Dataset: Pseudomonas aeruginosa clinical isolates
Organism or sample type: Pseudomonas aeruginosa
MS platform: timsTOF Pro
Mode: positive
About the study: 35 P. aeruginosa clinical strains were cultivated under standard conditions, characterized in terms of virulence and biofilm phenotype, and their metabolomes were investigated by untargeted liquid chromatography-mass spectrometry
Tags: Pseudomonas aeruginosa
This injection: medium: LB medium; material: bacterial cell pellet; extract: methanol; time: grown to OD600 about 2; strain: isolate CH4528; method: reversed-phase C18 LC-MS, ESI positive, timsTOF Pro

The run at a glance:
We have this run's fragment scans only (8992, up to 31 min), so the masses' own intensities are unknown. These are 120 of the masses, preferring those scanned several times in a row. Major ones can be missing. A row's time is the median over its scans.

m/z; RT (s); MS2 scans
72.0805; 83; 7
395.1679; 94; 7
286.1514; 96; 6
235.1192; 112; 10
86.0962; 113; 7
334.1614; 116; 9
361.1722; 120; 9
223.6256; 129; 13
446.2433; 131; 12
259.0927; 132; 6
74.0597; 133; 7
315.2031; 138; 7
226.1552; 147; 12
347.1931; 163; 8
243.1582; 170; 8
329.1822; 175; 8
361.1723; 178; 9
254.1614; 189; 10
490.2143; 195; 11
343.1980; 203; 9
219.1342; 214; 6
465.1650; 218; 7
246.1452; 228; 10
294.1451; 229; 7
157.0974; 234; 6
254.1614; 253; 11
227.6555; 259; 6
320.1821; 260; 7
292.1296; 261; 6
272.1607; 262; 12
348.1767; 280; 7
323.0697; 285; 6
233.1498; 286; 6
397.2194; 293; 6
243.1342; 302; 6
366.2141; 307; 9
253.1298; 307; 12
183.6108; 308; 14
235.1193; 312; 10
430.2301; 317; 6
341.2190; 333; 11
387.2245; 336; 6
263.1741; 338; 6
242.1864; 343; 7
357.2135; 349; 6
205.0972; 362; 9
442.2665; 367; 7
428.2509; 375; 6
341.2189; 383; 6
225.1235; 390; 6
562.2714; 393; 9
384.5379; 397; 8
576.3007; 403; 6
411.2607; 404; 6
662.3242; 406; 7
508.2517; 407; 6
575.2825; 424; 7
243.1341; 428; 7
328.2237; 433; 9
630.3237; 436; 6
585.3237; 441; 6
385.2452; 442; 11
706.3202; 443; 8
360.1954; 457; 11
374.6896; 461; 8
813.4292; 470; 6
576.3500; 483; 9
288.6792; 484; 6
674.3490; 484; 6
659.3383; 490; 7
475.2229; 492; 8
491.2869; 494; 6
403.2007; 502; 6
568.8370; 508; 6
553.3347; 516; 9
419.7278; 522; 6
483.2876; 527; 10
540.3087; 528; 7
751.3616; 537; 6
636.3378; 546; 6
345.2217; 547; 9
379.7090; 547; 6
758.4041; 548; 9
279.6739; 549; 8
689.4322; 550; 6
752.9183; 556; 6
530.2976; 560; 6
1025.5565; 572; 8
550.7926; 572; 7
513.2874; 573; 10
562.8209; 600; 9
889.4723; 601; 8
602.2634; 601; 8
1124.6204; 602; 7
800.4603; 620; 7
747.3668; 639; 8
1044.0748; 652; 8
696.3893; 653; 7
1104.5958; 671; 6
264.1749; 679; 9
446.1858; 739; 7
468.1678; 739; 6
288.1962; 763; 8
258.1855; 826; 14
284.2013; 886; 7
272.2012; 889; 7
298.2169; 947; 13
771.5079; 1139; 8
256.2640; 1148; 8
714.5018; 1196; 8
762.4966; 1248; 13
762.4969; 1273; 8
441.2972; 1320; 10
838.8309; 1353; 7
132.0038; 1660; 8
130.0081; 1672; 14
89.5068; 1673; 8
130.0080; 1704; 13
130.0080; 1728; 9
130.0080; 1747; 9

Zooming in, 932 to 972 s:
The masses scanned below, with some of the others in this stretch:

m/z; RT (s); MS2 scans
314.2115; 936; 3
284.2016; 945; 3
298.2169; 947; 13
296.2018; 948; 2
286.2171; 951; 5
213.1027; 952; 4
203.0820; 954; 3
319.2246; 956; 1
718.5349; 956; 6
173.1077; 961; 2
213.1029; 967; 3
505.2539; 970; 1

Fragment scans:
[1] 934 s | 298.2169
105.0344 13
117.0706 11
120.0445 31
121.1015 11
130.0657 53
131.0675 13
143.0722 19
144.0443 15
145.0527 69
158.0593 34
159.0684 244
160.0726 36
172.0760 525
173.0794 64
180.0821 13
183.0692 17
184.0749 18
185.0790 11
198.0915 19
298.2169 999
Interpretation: Likely formula C20H27NO ([M+H]+, ion C20H28NO+). (p = 0.98). Class: Quinolines and derivatives.
Chance of each structure for C20H27NO [M+H]+: 2-[(Z)-undec-4-enyl]-1H-quinolin-4-one, CCCCCCC=CCCCc1cc(=O)c2ccccc2[nH]1, p=22%; other, p=78%
Fragment ions: m/z 298.2169 C20H28NO+ precursor; m/z 172.0760 C11H10NO+ (C9H18 lost); m/z 159.0684 C10H9NO+•; m/z 158.0593 C10H8NO+ (C10H20 lost); m/z 145.0527 C9H7NO+•; m/z 130.0657 C9H8N+ (C11H20O lost); m/z 120.0445 C7H6NO+ (C13H22 lost)

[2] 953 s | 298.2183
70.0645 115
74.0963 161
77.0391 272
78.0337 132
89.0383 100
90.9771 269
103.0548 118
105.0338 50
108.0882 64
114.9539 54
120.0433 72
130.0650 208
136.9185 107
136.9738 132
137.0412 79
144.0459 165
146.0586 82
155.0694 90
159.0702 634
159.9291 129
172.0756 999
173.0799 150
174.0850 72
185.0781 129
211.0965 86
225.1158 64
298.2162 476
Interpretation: Low-mass fragments fit 130.0650 C9H8N+, 103.0548 C8H7+, 89.0383 C7H5+, 78.0337 C5H4N+, 77.0391 C6H5+, 74.0963 C4H12N+. Possible markers: 130.0650 (indole methylene). No formula scored well. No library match.

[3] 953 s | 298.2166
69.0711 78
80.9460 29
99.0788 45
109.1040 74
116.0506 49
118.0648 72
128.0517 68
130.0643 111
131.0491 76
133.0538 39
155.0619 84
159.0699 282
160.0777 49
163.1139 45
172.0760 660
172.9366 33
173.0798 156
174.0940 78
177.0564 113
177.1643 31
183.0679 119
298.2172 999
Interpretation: Likely formula C20H27NO ([M+H]+, ion C20H28NO+).

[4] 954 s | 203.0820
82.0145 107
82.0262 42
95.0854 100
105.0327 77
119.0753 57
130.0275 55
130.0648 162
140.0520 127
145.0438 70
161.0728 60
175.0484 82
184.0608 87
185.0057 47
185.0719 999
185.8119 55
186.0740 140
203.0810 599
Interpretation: Tentatively Vasicinone, O=c1c2ccccc2nc2n1CCC2O or a related isomer (C11H10N2O2, [M+H]+). (p = 0.60). Class: Diazanaphthalenes. This scan alone may not settle the call.
Chance of each structure for C11H10N2O2 [M+H]+: Vasicinone, O=c1c2ccccc2nc2n1CCC2O, p=39%; other, p=61%
Fragment ions: m/z 203.0810 C11H11N2O2+ precursor; m/z 185.0719 C11H9N2O+ (H2O lost); m/z 130.0648 C9H8N+ (C2H3NO2 lost); m/z 105.0327 C7H5O+ (C4H6N2O lost)

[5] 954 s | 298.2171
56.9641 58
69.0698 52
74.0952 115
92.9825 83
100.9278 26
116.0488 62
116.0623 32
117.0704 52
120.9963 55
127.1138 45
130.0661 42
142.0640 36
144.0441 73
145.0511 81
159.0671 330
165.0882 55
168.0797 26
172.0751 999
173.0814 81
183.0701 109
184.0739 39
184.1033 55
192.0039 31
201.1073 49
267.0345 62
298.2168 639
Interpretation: Ion formula C20H28NO+; adduct and structure open. This scan alone may not settle the call. (p = 0.90).
Chance of each structure for C20H27NO [M+H]+: 2-[(Z)-undec-4-enyl]-1H-quinolin-4-one, CCCCCCC=CCCCc1cc(=O)c2ccccc2[nH]1, p=8%; 2-[(Z)-dec-3-enyl]-1-methylquinolin-4-one, CCCCCCC=CCCc1cc(=O)c2ccccc2n1C, p=7%; other, p=85%
Fragment ions: m/z 298.2168 C20H28NO+ precursor; m/z 172.0751 C11H10NO+ (C9H18 lost); m/z 159.0671 C10H9NO+•; m/z 144.0441 C9H6NO+ (C11H22 lost); m/z 130.0661 C9H8N+ (C11H20O lost); m/z 117.0704 C9H9+ (C11H19NO lost); m/z 116.0488 C8H6N+ (C12H22O lost); m/z 69.0698 C5H9+

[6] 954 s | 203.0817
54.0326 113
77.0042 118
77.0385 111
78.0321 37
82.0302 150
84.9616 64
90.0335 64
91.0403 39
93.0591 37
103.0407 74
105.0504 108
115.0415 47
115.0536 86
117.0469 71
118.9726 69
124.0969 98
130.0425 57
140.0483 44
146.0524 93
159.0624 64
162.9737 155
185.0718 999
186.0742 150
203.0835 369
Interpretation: Tentatively Vasicinone, O=c1c2ccccc2nc2n1CCC2O or a related isomer (C11H10N2O2, [M+H]+). (p = 0.60).
Chance of each structure for C11H10N2O2 [M+H]+: Vasicinone, O=c1c2ccccc2nc2n1CCC2O, p=39%; other, p=61%
Fragment ions: m/z 203.0835 C11H11N2O2+ precursor; m/z 185.0718 C11H9N2O+ (H2O lost); m/z 115.0536 C9H7+ (C2H4N2O2 lost); m/z 90.0335 C6H4N+ (C5H7NO2 lost); m/z 77.0385 C6H5+ (C5H6N2O2 lost)

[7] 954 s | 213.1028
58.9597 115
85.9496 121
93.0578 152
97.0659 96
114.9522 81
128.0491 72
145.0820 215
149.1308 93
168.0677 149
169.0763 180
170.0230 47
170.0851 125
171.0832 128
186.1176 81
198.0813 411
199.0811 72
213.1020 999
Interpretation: Likely formula C13H12N2O ([M+H]+, ion C13H13N2O+).

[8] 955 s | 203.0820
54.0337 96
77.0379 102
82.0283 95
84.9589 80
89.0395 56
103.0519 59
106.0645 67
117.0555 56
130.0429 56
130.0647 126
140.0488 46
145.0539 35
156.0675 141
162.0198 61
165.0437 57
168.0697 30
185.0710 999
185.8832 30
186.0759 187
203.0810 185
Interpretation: Likely Vasicinone, O=c1c2ccccc2nc2n1CCC2O (C11H10N2O2, [M+H]+). (p = 0.83). Class: Diazanaphthalenes. This scan alone may not settle the call.
Chance of each structure for C11H10N2O2 [M+H]+: Vasicinone, O=c1c2ccccc2nc2n1CCC2O, p=83%; other, p=17%
Fragment ions: m/z 203.0810 C11H11N2O2+ precursor; m/z 185.0710 C11H9N2O+ (H2O lost); m/z 156.0675 C10H8N2+•; m/z 140.0488 C10H6N+ (CH5NO2 lost); m/z 130.0647 C9H8N+ (C2H3NO2 lost); m/z 106.0645 C7H8N+ (C4H3NO2 lost); m/z 89.0395 C7H5+ (C4H6N2O2 lost); m/z 82.0283 C4H4NO+ (C7H7NO lost); m/z 77.0379 C6H5+ phenyl; m/z 54.0337 C3H4N+ (C8H7NO2 lost)

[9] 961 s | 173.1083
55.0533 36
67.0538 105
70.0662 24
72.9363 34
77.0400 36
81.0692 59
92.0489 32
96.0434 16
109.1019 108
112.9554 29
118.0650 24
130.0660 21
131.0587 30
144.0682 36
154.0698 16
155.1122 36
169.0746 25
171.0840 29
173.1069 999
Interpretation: Tentative composition C11H13N2+. This scan alone may not settle the call.

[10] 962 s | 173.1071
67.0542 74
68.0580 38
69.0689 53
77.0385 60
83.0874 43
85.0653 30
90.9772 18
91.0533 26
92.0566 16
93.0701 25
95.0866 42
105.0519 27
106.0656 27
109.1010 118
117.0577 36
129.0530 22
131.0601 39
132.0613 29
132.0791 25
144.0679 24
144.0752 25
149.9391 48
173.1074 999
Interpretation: Tentative composition C11H13N2+.

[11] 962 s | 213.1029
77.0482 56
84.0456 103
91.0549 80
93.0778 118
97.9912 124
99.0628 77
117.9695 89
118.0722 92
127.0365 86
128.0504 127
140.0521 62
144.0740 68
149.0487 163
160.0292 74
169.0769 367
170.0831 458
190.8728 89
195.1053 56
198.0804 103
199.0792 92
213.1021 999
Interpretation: Likely formula C13H12N2O ([M+H]+, ion C13H13N2O+).

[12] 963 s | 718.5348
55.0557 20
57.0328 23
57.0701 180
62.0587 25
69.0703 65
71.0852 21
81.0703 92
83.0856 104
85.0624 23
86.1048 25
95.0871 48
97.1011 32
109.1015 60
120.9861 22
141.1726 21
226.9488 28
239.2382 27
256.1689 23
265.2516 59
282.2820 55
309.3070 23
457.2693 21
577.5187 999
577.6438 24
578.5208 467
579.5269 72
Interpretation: Low-mass fragments fit 109.1015 C8H13+, 83.0856 C6H11+, 81.0703 C6H9+, 69.0703 C5H9+, 57.0701 C4H9+. No formula scored well. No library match.

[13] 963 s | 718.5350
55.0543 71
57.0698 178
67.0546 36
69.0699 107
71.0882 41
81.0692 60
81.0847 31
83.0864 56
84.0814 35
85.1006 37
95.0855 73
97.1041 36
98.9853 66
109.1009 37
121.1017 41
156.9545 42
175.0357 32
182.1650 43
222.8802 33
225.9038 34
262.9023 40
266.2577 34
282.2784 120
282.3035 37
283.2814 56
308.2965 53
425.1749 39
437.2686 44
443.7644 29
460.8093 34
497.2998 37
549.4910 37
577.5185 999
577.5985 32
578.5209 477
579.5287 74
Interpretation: Low-mass fragments fit 95.0855 C7H11+, 69.0699 C5H9+, 57.0698 C4H9+, 55.0543 C4H7+. No formula scored well. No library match.

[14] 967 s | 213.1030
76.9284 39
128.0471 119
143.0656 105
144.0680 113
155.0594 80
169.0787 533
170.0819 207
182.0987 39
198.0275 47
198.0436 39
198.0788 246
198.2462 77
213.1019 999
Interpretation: Ion formula C13H13N2O+; adduct and structure open. This scan alone may not settle the call.

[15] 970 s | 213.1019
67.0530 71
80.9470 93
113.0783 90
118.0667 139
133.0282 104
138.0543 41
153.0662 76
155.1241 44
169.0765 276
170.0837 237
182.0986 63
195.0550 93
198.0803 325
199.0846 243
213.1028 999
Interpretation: Tentative composition C13H13N2O+.

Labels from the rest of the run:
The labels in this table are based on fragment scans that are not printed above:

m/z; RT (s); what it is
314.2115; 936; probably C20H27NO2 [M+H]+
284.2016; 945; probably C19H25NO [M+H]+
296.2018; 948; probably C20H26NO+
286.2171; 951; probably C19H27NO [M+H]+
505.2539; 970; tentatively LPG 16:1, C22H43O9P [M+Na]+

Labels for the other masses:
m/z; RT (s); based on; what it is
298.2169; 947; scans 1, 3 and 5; probably C20H27NO [M+H]+
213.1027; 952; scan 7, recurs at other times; probably C13H12N2O [M+H]+ (perhaps background, or a peak's tail)
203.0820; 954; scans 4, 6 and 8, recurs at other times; likely Vasicinone, C11H10N2O2 [M+H]+ (perhaps background, or a peak's tail)
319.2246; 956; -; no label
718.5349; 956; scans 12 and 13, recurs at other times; no label (perhaps background, or a peak's tail)
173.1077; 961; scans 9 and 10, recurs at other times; tentatively C11H13N2+ (perhaps background, or a peak's tail)
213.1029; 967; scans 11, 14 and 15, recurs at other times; probably C13H12N2O [M+H]+ (perhaps background, or a peak's tail)